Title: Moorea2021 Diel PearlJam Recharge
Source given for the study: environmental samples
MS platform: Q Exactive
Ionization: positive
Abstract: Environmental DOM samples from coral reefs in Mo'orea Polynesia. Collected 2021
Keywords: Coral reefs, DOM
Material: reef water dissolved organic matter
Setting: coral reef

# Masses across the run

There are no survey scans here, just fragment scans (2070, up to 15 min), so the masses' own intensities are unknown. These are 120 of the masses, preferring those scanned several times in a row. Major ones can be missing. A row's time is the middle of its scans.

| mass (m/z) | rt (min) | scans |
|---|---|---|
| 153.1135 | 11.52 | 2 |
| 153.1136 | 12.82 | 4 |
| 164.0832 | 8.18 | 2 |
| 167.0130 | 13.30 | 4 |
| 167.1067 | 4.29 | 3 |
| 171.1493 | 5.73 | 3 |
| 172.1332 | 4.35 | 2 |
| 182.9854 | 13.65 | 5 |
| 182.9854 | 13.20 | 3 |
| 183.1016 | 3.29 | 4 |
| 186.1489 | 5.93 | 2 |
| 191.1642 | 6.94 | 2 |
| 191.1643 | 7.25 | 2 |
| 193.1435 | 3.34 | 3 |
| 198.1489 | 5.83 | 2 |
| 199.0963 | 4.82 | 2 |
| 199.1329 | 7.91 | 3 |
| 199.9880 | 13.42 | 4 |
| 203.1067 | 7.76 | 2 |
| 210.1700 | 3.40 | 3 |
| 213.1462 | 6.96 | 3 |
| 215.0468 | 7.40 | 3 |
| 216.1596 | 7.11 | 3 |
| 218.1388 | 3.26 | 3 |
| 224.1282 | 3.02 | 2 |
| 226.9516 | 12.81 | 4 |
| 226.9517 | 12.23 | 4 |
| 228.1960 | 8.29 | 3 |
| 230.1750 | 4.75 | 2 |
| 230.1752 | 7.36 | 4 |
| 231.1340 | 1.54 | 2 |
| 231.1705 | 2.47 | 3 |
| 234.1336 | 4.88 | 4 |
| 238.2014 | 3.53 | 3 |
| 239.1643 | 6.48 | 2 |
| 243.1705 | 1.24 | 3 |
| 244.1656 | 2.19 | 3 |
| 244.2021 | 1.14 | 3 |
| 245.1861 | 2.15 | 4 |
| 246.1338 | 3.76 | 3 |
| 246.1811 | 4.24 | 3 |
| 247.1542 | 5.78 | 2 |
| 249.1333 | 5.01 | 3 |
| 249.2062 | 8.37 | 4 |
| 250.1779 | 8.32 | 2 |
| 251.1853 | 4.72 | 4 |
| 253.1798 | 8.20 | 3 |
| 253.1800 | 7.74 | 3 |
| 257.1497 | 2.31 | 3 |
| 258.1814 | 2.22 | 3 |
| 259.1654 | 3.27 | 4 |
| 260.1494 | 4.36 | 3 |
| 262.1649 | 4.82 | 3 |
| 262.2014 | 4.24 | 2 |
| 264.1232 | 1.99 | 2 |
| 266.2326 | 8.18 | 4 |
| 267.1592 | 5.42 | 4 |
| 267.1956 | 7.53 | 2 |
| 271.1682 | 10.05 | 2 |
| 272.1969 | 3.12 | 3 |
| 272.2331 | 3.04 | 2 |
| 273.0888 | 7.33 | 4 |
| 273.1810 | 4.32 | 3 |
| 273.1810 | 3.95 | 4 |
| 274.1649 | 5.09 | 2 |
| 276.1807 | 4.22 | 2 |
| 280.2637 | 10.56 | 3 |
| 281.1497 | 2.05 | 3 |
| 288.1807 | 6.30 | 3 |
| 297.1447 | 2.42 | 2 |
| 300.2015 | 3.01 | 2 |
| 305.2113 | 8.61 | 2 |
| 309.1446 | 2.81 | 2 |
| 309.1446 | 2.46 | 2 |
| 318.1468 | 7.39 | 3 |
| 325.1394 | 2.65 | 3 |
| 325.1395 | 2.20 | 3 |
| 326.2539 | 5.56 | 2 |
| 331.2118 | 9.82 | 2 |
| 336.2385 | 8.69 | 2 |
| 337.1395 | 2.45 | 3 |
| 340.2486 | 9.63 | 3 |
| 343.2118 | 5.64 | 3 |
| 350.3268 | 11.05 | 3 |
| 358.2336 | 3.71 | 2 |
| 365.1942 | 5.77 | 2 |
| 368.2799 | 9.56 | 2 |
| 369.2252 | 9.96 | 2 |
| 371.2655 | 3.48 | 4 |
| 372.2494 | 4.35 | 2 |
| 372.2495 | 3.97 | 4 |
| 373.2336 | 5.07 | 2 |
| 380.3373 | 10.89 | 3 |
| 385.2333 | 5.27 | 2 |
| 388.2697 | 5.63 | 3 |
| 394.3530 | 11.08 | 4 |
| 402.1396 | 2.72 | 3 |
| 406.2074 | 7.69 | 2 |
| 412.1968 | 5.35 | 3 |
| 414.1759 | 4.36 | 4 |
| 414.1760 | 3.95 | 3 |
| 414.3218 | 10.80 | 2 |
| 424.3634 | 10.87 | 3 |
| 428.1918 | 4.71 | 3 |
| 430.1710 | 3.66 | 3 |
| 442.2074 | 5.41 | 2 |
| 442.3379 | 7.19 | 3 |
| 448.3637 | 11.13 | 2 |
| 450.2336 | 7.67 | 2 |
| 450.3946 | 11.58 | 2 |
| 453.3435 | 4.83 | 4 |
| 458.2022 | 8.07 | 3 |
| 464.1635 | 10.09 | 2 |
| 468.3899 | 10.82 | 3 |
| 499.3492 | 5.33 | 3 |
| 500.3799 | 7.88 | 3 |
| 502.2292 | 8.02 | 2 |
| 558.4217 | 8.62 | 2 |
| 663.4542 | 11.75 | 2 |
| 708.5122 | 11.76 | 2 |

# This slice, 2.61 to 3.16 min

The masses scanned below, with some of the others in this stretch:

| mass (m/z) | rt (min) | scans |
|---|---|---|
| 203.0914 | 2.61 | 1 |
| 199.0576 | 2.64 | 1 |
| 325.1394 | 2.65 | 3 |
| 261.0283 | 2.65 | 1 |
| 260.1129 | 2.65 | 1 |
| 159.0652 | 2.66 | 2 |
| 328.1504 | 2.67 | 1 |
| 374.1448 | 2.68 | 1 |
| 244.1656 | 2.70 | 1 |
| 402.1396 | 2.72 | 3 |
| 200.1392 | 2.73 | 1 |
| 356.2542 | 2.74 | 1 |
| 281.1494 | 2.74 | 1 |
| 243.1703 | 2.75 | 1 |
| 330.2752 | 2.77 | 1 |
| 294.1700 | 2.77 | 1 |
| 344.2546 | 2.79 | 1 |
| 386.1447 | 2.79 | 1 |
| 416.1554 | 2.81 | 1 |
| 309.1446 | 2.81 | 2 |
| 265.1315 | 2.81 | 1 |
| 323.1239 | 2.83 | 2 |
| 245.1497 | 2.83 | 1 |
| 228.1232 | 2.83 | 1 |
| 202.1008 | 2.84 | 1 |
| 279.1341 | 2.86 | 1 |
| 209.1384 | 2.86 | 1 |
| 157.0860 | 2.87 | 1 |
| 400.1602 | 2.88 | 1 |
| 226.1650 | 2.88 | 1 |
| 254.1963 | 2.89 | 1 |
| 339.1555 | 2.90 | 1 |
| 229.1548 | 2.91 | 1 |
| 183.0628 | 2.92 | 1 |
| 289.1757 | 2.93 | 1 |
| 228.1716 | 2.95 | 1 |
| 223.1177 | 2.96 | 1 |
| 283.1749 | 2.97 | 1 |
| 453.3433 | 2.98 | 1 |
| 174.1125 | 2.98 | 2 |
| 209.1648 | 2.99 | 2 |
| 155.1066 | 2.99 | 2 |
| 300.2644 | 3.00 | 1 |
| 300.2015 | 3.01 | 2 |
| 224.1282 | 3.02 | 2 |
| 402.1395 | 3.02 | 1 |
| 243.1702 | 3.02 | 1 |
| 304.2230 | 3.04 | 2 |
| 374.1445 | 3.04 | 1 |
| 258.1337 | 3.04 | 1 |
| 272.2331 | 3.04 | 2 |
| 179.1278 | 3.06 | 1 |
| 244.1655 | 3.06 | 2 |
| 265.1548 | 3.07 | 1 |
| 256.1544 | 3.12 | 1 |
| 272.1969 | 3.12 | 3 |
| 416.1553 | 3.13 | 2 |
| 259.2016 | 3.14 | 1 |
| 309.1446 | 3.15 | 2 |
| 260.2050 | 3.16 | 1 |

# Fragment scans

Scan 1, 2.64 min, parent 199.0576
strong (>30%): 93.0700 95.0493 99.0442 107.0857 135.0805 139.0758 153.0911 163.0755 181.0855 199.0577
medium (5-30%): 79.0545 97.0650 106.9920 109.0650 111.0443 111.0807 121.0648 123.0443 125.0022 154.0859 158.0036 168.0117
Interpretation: Tentative composition C7H12NaO5+. Another ion of the same compound would help confirm this. Some main peaks are unassigned, so the spectrum may be mixed.

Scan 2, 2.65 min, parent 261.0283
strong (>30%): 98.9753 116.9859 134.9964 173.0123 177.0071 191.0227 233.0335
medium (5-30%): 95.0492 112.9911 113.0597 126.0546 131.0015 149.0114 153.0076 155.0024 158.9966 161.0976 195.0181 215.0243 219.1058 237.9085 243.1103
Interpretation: Reads as calcium adduct ion (CaC8H13O7+).

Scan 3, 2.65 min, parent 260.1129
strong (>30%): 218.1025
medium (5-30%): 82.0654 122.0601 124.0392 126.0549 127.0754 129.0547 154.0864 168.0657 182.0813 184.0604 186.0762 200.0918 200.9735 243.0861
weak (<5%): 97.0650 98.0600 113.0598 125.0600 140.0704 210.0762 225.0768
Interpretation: Ion formula C11H18NO6+; adduct and structure open.
Peak formulas, by exact mass: 82.0654: C5H8N+ (loss of C6H10O6); 97.0650: C6H9O+ (loss of C5H9NO5); 98.0600: C5H8NO+ (loss of C6H10O5); 113.0598: C6H9O2+ (loss of C5H9NO4); 122.0601: C7H8NO+ (loss of C4H10O5); 124.0392: C6H6NO2+ (loss of C5H12O4); 125.0600: C7H9O2+ (loss of C4H9NO4); 126.0549: C6H8NO2+ (loss of C5H10O4); 127.0754: C7H11O2+ (loss of C4H7NO4); 129.0547: C6H9O3+ (loss of C5H9NO3); 140.0704: C7H10NO2+ (loss of C4H8O4); 154.0864: C8H12NO2+ (loss of C3H6O4); 168.0657: C8H10NO3+ (loss of C3H8O3); 182.0813: C9H12NO3+ (loss of C2H6O3); 184.0604: C8H10NO4+ (loss of C3H8O2); 186.0762: C8H12NO4+ (loss of C3H6O2); 200.0918: C9H14NO4+ (loss of C2H4O2); 210.0762: C10H12NO4+; 218.1025: C9H16NO5+ (loss of C2H2O); 225.0768: C11H13O5+ (loss of H2O + NH3); 243.0861: C11H15O6+ (loss of NH3)

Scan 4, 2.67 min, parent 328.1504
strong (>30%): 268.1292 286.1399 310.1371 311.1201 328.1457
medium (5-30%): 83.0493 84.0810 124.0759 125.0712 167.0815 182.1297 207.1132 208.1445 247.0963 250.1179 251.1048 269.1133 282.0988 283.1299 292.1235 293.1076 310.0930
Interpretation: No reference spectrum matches. No confident formula. Precursor loses C2H2O to 286.1399, CH3NO to 283.1299, C2H4O2 to 268.1292, C8H13NO5 to 125.0712. Small ions: 167.0815 C8H11N2O2+, 125.0712 C6H9N2O+, 124.0759 C7H10NO+, 84.0810 C5H10N+, 83.0493 C5H7O+. Commonly read as 84.0810 (lysine or pipecolate immonium), though other structures fit.

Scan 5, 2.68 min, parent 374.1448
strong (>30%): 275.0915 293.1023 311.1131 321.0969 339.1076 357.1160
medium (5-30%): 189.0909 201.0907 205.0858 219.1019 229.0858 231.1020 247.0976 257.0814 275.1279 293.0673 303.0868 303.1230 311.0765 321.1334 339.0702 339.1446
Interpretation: Ion C16H24NO9+, likely [M+NH4]+ of C16H20O9; structure open.
Peak formulas, by exact mass: 189.0909: C12H13O2+ (loss of C4H11NO7); 201.0907: C13H13O2+; 205.0858: C12H13O3+ (loss of C4H11NO6); 219.1019: C13H15O3+ (loss of C3H9NO6); 229.0858: C14H13O3+; 231.1020: C14H15O3+; 247.0976: C14H15O4+; 257.0814: C15H13O4+; 275.0915: C15H15O5+; 293.1023: C15H17O6+; 303.0868: C16H15O6+; 311.0765: C14H15O8+; 311.1131: C15H19O7+ (loss of CH5NO2); 321.0969: C16H17O7+ (loss of 2 H2O + NH3); 339.1076: C16H19O8+ (loss of H2O + NH3)

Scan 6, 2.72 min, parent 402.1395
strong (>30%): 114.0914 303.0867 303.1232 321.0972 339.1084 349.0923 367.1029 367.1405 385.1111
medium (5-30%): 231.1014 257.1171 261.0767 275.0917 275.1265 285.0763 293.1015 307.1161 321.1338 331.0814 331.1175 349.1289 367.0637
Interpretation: Ion formula C17H24NO10+; adduct and structure open.
Peak formulas, by exact mass: 231.1014: C14H15O3+ (loss of C3H9NO7); 257.1171: C16H17O3+; 261.0767: C14H13O5+; 275.0917: C15H15O5+; 285.0763: C16H13O5+; 293.1015: C15H17O6+ (loss of C2H7NO4); 303.0867: C16H15O6+; 321.0972: C16H17O7+; 331.0814: C17H15O7+; 339.1084: C16H19O8+ (loss of CH5NO2); 349.0923: C17H17O8+ (loss of 2 H2O + NH3); 367.1029: C17H19O9+ (loss of H2O + NH3)

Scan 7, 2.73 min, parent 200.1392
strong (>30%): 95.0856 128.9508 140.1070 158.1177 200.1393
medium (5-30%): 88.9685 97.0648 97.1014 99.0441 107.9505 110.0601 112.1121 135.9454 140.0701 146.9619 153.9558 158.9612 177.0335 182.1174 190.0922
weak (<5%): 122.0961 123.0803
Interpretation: Tentative composition C9H18N3O2+. Another ion of the same compound would help confirm this.
Peak formulas, by exact mass: 95.0856: C7H11+ (loss of C2H7N3O2); 97.0648: C6H9O+ (loss of C3H9N3O); 97.1014: C7H13+ (loss of C2H5N3O2); 99.0441: C5H7O2+ (loss of C4H11N3); 110.0601: C6H8NO+ (loss of C3H10N2O); 112.1121: C7H14N+ (loss of C2H4N2O2); 122.0961: C8H12N+ (loss of CH6N2O2); 123.0803: C8H11O+ (loss of CH7N3O); 140.0701: C7H10NO2+ (loss of C2H8N2); 140.1070: C8H14NO+ (loss of CH4N2O); 158.1177: C8H16NO2+ (loss of CH2N2); 200.1393: C9H18N3O2+ (precursor)

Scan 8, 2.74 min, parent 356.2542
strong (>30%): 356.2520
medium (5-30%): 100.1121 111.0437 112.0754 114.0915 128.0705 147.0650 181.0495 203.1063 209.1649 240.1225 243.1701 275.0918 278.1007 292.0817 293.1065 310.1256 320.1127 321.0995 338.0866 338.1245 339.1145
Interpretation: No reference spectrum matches. No confident formula. Small ions: 147.0650 C6H11O4+, 128.0705 C6H10NO2+, 114.0915 C6H12NO+, 112.0754 C6H10NO+, 111.0437 C6H7O2+, 100.1121 C6H14N+.

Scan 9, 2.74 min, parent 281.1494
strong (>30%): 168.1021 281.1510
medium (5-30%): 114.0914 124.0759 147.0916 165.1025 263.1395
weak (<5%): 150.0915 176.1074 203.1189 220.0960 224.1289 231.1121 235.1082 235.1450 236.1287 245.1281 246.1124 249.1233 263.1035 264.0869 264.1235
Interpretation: Ion C14H21N2O4+, likely [M+H]+ of C14H20N2O4; structure open.
Peak formulas, by exact mass: 114.0914: C6H12NO+ (loss of C8H9NO3); 124.0759: C7H10NO+ (loss of C7H11NO3); 147.0916: C9H11N2+ (loss of C5H10O4); 150.0915: C9H12NO+ (loss of C5H9NO3); 165.1025: C9H13N2O+ (loss of C5H8O3); 168.1021: C9H14NO2+ (loss of C5H7NO2); 176.1074: C11H14NO+ (loss of C3H7NO3); 231.1121: C13H15N2O2+; 235.1450: C13H19N2O2+ (loss of CH2O2); 249.1233: C13H17N2O3+ (loss of CH4O); 263.1395: C14H19N2O3+ (loss of H2O); 264.1235: C14H18NO4+ (loss of NH3); 281.1510: C14H21N2O4+ (precursor)

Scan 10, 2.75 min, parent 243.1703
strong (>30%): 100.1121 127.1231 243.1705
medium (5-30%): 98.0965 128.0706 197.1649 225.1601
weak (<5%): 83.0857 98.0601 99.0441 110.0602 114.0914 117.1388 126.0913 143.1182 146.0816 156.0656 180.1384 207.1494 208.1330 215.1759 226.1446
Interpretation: Ion formula C12H23N2O3+; adduct and structure open.
Peak formulas, by exact mass: 83.0857: C6H11+ (loss of C6H12N2O3); 98.0601: C5H8NO+ (loss of C7H15NO2); 98.0965: C6H12N+ (loss of C6H11NO3); 99.0441: C5H7O2+ (loss of C7H16N2O); 100.1121: C6H14N+ (loss of C6H9NO3); 110.0602: C6H8NO+ (loss of C6H15NO2); 114.0914: C6H12NO+ (loss of C6H11NO2); 127.1231: C7H15N2+ (loss of C5H8O3); 128.0706: C6H10NO2+ (loss of C6H13NO); 197.1649: C11H21N2O+ (loss of CH2O2); 225.1601: C12H21N2O2+ (loss of H2O); 243.1705: C12H23N2O3+ (precursor)

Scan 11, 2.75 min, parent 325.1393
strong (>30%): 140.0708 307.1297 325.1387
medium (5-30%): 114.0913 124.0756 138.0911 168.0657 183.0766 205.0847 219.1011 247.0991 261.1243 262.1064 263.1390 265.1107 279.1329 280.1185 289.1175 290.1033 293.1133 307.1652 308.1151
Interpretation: Ion formula C15H21N2O6+; adduct and structure open.
Peak formulas, by exact mass: 114.0913: C6H12NO+; 124.0756: C7H10NO+; 138.0911: C8H12NO+ (loss of C7H9NO5); 140.0708: C7H10NO2+ (loss of C8H11NO4); 168.0657: C8H10NO3+ (loss of C7H11NO3); 183.0766: C8H11N2O3+ (loss of C7H10O3); 219.1011: C13H15O3+ (loss of C2H6N2O3); 261.1243: C14H17N2O3+ (loss of CH2O2 + H2O); 263.1390: C14H19N2O3+ (loss of CH2O3); 280.1185: C14H18NO5+ (loss of CH3NO); 290.1033: C15H16NO5+ (loss of H2O + NH3); 293.1133: C14H17N2O5+ (loss of CH4O); 307.1297: C15H19N2O5+ (loss of H2O); 325.1387: C15H21N2O6+ (precursor)

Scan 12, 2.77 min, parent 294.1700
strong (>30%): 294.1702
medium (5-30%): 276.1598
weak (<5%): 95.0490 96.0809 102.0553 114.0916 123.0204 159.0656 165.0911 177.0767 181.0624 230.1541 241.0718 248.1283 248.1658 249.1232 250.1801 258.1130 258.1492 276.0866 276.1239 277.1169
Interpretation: Ion formula C16H24NO4+; adduct and structure open.
Peak formulas, by exact mass: 95.0490: C6H7O+ (loss of C10H17NO3); 96.0809: C6H10N+ (loss of C10H14O4); 102.0553: C4H8NO2+ (loss of C12H16O2); 114.0916: C6H12NO+ (loss of C10H12O3); 159.0656: C7H11O4+ (loss of C9H13N); 165.0911: C10H13O2+ (loss of C6H11NO2); 230.1541: C15H20NO+ (loss of CH2O2 + H2O); 248.1283: C14H18NO3+ (loss of C2H6O); 250.1801: C15H24NO2+ (loss of CO2); 258.1492: C16H20NO2+ (loss of 2 H2O); 276.1598: C16H22NO3+ (loss of H2O); 294.1702: C16H24NO4+ (precursor)

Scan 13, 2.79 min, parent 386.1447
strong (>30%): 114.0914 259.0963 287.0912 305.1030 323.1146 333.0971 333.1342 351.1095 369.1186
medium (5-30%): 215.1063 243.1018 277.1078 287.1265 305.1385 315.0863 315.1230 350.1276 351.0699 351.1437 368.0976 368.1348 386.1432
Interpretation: Ion formula C17H24NO9+; adduct and structure open.
Peak formulas, by exact mass: 215.1063: C14H15O2+ (loss of C3H9NO7); 243.1018: C15H15O3+; 259.0963: C15H15O4+; 277.1078: C15H17O5+ (loss of C2H7NO4); 287.0912: C16H15O5+; 305.1030: C16H17O6+; 315.0863: C17H15O6+; 333.0971: C17H17O7+ (loss of 2 H2O + NH3); 368.1348: C17H22NO8+ (loss of H2O); 369.1186: C17H21O9+ (loss of NH3); 386.1432: C17H24NO9+ (precursor)

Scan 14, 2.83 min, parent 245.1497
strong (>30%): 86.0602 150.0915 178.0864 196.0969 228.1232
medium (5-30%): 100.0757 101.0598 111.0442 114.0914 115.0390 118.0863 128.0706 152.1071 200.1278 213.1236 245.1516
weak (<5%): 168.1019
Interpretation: Ion formula C11H21N2O4+; adduct and structure open.
Peak formulas, by exact mass: 86.0602: C4H8NO+ (loss of C7H13NO3); 100.0757: C5H10NO+ (loss of C6H11NO3); 101.0598: C5H9O2+ (loss of C6H12N2O2); 111.0442: C6H7O2+ (loss of C5H14N2O2); 114.0914: C6H12NO+ (loss of C5H9NO3); 115.0390: C5H7O3+ (loss of C6H14N2O); 118.0863: C5H12NO2+ (loss of C6H9NO2); 128.0706: C6H10NO2+ (loss of C5H11NO2); 150.0915: C9H12NO+; 152.1071: C9H14NO+ (loss of C2H7NO3); 178.0864: C10H12NO2+; 196.0969: C10H14NO3+; 200.1278: C10H18NO3+ (loss of CH3NO); 213.1236: C10H17N2O3+ (loss of CH4O); 228.1232: C11H18NO4+ (loss of NH3); 245.1516: C11H21N2O4+ (precursor)

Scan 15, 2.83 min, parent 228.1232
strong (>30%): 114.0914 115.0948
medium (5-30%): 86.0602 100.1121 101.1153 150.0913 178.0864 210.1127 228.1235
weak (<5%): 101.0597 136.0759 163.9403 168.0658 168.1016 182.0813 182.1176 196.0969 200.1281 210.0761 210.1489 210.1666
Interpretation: Ion C11H18NO4+, likely [M+H]+ of C11H17NO4; structure open.
Peak formulas, by exact mass: 86.0602: C4H8NO+ (loss of C7H10O3); 100.1121: C6H14N+ (loss of C5H4O4); 114.0914: C6H12NO+ (loss of C5H6O3); 150.0913: C9H12NO+ (loss of C2H6O3); 168.1016: C9H14NO2+ (loss of C2H4O2); 178.0864: C10H12NO2+; 182.0813: C9H12NO3+ (loss of C2H6O); 210.1127: C11H16NO3+ (loss of H2O); 228.1235: C11H18NO4+ (precursor)

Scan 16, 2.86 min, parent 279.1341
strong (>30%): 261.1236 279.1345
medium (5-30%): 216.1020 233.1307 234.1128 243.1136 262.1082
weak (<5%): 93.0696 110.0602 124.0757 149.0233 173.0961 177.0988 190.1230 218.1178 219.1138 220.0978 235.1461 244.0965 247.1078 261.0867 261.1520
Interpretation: Ion formula C14H19N2O4+; adduct and structure open.
Peak formulas, by exact mass: 110.0602: C6H8NO+ (loss of C8H11NO3); 124.0757: C7H10NO+ (loss of C7H9NO3); 149.0233: C8H5O3+ (loss of C6H14N2O); 173.0961: C12H13O+ (loss of C2H6N2O3); 216.1020: C13H14NO2+ (loss of CH5NO2); 218.1178: C13H16NO2+ (loss of CH3NO2); 219.1138: C12H15N2O2+ (loss of C2H4O2); 220.0978: C12H14NO3+ (loss of C2H5NO); 234.1128: C13H16NO3+ (loss of CH3NO); 243.1136: C14H15N2O2+ (loss of 2 H2O); 244.0965: C14H14NO3+ (loss of H2O + NH3); 247.1078: C13H15N2O3+ (loss of CH4O); 261.1236: C14H17N2O3+ (loss of H2O); 262.1082: C14H16NO4+ (loss of NH3); 279.1345: C14H19N2O4+ (precursor)

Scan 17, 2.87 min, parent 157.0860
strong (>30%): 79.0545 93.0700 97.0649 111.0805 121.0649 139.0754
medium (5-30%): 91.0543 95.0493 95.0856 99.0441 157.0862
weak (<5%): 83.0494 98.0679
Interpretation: Ion formula C8H13O3+; adduct and structure open.
Peak formulas, by exact mass: 79.0545: C6H7+ (loss of C2H6O3); 91.0543: C7H7+; 93.0700: C7H9+ (loss of CH2O2 + H2O); 95.0493: C6H7O+ (loss of C2H6O2); 95.0856: C7H11+ (loss of CH2O3); 97.0649: C6H9O+ (loss of C2H4O2); 99.0441: C5H7O2+ (loss of C3H6O); 111.0805: C7H11O+ (loss of CH2O2); 121.0649: C8H9O+ (loss of 2 H2O); 139.0754: C8H11O2+ (loss of H2O); 157.0862: C8H13O3+ (precursor)

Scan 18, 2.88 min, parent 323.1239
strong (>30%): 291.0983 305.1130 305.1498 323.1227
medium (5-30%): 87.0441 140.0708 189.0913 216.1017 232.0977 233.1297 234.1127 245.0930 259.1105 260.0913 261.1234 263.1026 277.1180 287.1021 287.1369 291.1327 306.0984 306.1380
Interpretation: Ion formula C15H19N2O6+; adduct and structure open.
Peak formulas, by exact mass: 87.0441: C4H7O2+; 140.0708: C7H10NO2+ (loss of C8H9NO4); 189.0913: C12H13O2+ (loss of C3H6N2O4); 216.1017: C13H14NO2+ (loss of C2H5NO4); 232.0977: C13H14NO3+ (loss of C2H5NO3); 233.1297: C13H17N2O2+ (loss of C2H2O4); 234.1127: C13H16NO3+ (loss of C2H3NO3); 245.0930: C13H13N2O3+ (loss of C2H6O3); 260.0913: C14H14NO4+ (loss of CH5NO2); 261.1234: C14H17N2O3+ (loss of CH2O3); 263.1026: C13H15N2O4+ (loss of C2H4O2); 277.1180: C14H17N2O4+ (loss of CH2O2); 287.1021: C15H15N2O4+ (loss of 2 H2O); 291.0983: C14H15N2O5+ (loss of CH4O); 305.1130: C15H17N2O5+ (loss of H2O); 306.0984: C15H16NO6+ (loss of NH3); 323.1227: C15H19N2O6+ (precursor)

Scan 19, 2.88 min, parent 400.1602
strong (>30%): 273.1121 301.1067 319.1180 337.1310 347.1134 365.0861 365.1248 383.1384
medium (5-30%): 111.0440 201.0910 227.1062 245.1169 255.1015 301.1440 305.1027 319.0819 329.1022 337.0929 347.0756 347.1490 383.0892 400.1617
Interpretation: Ion C18H26NO9+, likely [M+NH4]+ of C18H22O9; structure open.
Peak formulas, by exact mass: 111.0440: C6H7O2+; 201.0910: C13H13O2+ (loss of C5H13NO7); 227.1062: C15H15O2+; 245.1169: C15H17O3+ (loss of C3H9NO6); 255.1015: C16H15O3+; 273.1121: C16H17O4+; 301.1067: C17H17O5+; 305.1027: C16H17O6+; 319.0819: C16H15O7+; 319.1180: C17H19O6+; 329.1022: C18H17O6+; 337.0929: C16H17O8+; 347.1134: C18H19O7+ (loss of 2 H2O + NH3); 400.1617: C18H26NO9+ (precursor)

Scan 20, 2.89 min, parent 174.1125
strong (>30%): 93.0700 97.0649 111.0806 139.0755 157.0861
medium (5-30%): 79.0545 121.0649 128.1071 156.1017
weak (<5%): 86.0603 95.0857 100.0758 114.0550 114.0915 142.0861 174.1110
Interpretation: Ion C8H16NO3+, likely [M+NH4]+ of C8H12O3; structure open.
Peak formulas, by exact mass: 79.0545: C6H7+; 93.0700: C7H9+; 97.0649: C6H9O+ (loss of C2H7NO2); 111.0806: C7H11O+ (loss of CH5NO2); 121.0649: C8H9O+ (loss of 2 H2O + NH3); 139.0755: C8H11O2+ (loss of H2O + NH3); 156.1017: C8H14NO2+ (loss of H2O); 157.0861: C8H13O3+ (loss of NH3); 174.1110: C8H16NO3+ (precursor)

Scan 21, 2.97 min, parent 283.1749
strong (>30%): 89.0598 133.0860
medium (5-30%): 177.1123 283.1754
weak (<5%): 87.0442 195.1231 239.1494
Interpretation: Hexaethylene glycol, C12H26O7, [M+H]+, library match (level 2). SMILES OCCOCCOCCOCCOCCOCCO. Belongs to Organic oxygen compounds / Organooxygen compounds.
Peak formulas, by exact mass: 87.0442: C4H7O2+; 89.0598: C4H9O2+ (loss of C8H18O5); 133.0860: C6H13O3+ (loss of C6H14O4); 177.1123: C8H17O4+ (loss of C4H10O3); 195.1231: C8H19O5+ (loss of C4H8O2); 239.1494: C10H23O6+ (loss of C2H4O); 283.1754: C12H27O7+ (precursor)

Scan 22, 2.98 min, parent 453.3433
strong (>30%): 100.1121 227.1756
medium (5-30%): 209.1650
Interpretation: Ion formula C24H45N4O4+; adduct and structure open.
Peak formulas, by exact mass: 100.1121: C6H14N+; 209.1650: C12H21N2O+; 227.1756: C12H23N2O2+

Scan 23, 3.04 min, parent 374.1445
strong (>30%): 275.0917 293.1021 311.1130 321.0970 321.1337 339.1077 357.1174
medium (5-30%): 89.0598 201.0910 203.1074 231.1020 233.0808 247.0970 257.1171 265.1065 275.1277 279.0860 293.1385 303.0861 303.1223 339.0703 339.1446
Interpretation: Ion C16H24NO9+, likely [M+NH4]+ of C16H20O9; structure open.
Peak formulas, by exact mass: 89.0598: C4H9O2+; 201.0910: C13H13O2+; 203.1074: C13H15O2+ (loss of C3H9NO7); 231.1020: C14H15O3+; 233.0808: C13H13O4+; 247.0970: C14H15O4+; 265.1065: C14H17O5+ (loss of C2H7NO4); 275.0917: C15H15O5+; 279.0860: C14H15O6+; 293.1021: C15H17O6+; 303.0861: C16H15O6+; 311.1130: C15H19O7+ (loss of CH5NO2); 321.0970: C16H17O7+ (loss of 2 H2O + NH3); 339.1077: C16H19O8+ (loss of H2O + NH3); 357.1174: C16H21O9+ (loss of NH3)

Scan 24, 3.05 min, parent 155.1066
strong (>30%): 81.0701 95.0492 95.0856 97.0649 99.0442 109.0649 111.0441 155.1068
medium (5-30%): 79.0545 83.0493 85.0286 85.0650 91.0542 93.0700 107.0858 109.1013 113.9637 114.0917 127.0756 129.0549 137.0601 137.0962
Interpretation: Ion C9H15O2+, likely [M+H]+ of C9H14O2; structure open.
Peak formulas, by exact mass: 79.0545: C6H7+ (loss of C3H8O2); 81.0701: C6H9+ (loss of C3H6O2); 83.0493: C5H7O+ (loss of C4H8O); 85.0286: C4H5O2+ (loss of C5H10); 85.0650: C5H9O+ (loss of C4H6O); 91.0542: C7H7+; 93.0700: C7H9+ (loss of C2H6O2); 95.0492: C6H7O+ (loss of C3H8O); 95.0856: C7H11+ (loss of C2H4O2); 97.0649: C6H9O+ (loss of C3H6O); 99.0442: C5H7O2+ (loss of C4H8); 107.0858: C8H11+ (loss of CH4O2); 109.0649: C7H9O+ (loss of C2H6O); 109.1013: C8H13+ (loss of CH2O2); 111.0441: C6H7O2+ (loss of C3H8); 127.0756: C7H11O2+ (loss of C2H4); 137.0962: C9H13O+ (loss of H2O); 155.1068: C9H15O2+ (precursor)

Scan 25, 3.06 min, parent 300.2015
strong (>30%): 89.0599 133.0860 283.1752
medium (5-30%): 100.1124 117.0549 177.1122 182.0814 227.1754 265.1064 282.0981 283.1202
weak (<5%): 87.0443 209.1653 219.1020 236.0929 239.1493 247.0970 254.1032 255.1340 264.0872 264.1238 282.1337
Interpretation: Comes out with scan 21, and together they fit one molecule, C12H26O7, as [M+H]+ there and [M+NH4]+ here. Best structure, with high confidence: Hexaethylene glycol, OCCOCCOCCOCCOCCOCCO (C12H26O7, [M+NH4]+). Class: Organooxygen compounds.
Peak formulas, by exact mass: 87.0443: C4H7O2+; 89.0599: C4H9O2+; 117.0549: C5H9O3+; 133.0860: C6H13O3+; 283.1752: C12H27O7+ (loss of NH3)
Chance of each structure for C12H26O7 [M+NH4]+: 92% Hexaethylene glycol, OCCOCCOCCOCCOCCOCCO; 8% none of these

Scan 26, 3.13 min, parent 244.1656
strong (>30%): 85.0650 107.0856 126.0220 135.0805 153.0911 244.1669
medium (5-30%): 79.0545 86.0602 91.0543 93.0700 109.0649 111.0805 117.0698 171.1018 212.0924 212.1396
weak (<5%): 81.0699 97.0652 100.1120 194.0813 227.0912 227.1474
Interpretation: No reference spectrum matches. Ranked ion formulas (unconfirmed): C11H22N3O3+ 0.88. Top candidate: [M+H]+ of C11H21N3O3. Assuming C11H22N3O3+: peaks explained: 212.1396 C10H18N3O2+, 171.1018 C9H15O3+, 153.0911 C9H13O2+, 135.0805 C9H11O+, 117.0698 C9H9+, 111.0805 C7H11O+, 109.0649 C7H9O+, 107.0856 C8H11+, 93.0700 C7H9+, 91.0543 C7H7+, 86.0602 C4H8NO+, 85.0650 C5H9O+, 79.0545 C6H7+. Precursor loses CH4O to 212.1396.

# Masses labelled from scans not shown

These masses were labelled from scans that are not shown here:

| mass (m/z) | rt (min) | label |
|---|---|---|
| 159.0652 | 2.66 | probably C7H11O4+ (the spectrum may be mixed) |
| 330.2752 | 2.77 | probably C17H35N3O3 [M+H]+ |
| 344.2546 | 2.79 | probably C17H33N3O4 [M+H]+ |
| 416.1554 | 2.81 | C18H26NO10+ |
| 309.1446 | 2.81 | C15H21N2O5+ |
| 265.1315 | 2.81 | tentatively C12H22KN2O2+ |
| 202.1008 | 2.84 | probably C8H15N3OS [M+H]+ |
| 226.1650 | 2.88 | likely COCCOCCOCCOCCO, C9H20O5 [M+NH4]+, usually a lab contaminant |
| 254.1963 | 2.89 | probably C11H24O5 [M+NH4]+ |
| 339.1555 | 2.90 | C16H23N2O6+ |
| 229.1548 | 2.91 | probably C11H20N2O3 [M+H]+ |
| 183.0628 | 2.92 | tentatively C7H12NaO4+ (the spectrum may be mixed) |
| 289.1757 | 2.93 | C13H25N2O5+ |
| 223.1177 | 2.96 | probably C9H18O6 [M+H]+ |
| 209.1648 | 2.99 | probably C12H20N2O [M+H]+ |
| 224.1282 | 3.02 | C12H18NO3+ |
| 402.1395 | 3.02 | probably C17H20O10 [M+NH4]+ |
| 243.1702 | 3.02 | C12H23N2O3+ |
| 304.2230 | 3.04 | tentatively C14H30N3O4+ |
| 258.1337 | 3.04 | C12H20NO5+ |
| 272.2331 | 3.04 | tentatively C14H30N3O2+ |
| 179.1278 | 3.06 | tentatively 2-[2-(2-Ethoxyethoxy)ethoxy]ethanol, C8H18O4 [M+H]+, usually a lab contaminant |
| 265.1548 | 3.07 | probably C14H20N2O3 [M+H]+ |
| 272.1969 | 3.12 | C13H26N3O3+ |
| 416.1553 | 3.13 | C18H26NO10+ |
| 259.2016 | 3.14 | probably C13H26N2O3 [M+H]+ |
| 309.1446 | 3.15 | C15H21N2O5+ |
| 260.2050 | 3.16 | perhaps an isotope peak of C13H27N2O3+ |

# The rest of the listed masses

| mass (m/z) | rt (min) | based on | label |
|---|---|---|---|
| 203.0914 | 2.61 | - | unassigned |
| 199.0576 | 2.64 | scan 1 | tentatively C7H12NaO5+ (the spectrum may be mixed) |
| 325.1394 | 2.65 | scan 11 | C15H21N2O6+ |
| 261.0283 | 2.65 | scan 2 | probably a calcium adduct ion |
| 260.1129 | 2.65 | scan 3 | C11H18NO6+ |
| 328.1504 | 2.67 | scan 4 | unassigned |
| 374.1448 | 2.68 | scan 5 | probably C16H20O9 [M+NH4]+ |
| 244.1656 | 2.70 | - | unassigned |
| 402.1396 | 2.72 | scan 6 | C17H24NO10+ |
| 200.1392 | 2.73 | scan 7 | tentatively C9H18N3O2+ |
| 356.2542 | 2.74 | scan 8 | unassigned |
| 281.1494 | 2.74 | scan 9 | probably C14H20N2O4 [M+H]+ |
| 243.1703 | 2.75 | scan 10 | C12H23N2O3+ |
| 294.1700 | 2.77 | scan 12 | C16H24NO4+ |
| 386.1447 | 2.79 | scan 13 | C17H24NO9+ |
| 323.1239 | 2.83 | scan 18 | C15H19N2O6+ |
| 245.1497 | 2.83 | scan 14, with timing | probably [M+NH4]+ of the molecule that gives 228.1232 (C11H17NO4) |
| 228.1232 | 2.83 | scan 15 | probably C11H17NO4 [M+H]+ |
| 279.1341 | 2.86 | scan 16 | C14H19N2O4+ |
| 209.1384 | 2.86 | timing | probably [M+H]+ of the molecule that gives 226.1650 (likely COCCOCCOCCOCCO), usually a lab contaminant |
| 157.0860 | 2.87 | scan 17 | C8H13O3+ |
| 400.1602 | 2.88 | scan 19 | probably C18H22O9 [M+NH4]+ |
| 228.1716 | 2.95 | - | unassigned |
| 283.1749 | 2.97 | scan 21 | putatively Hexaethylene glycol, C12H26O7 [M+H]+, usually a lab contaminant |
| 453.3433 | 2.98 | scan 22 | C24H45N4O4+ |
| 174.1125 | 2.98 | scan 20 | probably C8H12O3 [M+NH4]+ |
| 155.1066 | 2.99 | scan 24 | probably C9H14O2 [M+H]+ |
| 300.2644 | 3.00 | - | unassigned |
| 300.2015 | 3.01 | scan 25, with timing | probably [M+NH4]+ of the molecule that gives 283.1749 (putatively Hexaethylene glycol), usually a lab contaminant |
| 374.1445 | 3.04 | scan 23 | probably C16H20O9 [M+NH4]+ |
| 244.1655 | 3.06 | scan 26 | unassigned |
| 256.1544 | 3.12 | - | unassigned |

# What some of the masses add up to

- At 2.83 min, 2 masses probably come from one molecule, C11H17NO4: 228.1232 [M+H]+ and 245.1497 [M+NH4]+.
- At 2.88 min, 2 masses probably come from one molecule, likely COCCOCCOCCOCCO (C9H20O5), usually a lab contaminant: 226.1650 [M+NH4]+ and 209.1384 [M+H]+.
- At 2.97 min, 2 masses probably come from one molecule, putatively Hexaethylene glycol (C12H26O7), usually a lab contaminant: 283.1749 [M+H]+ and 300.2015 [M+NH4]+.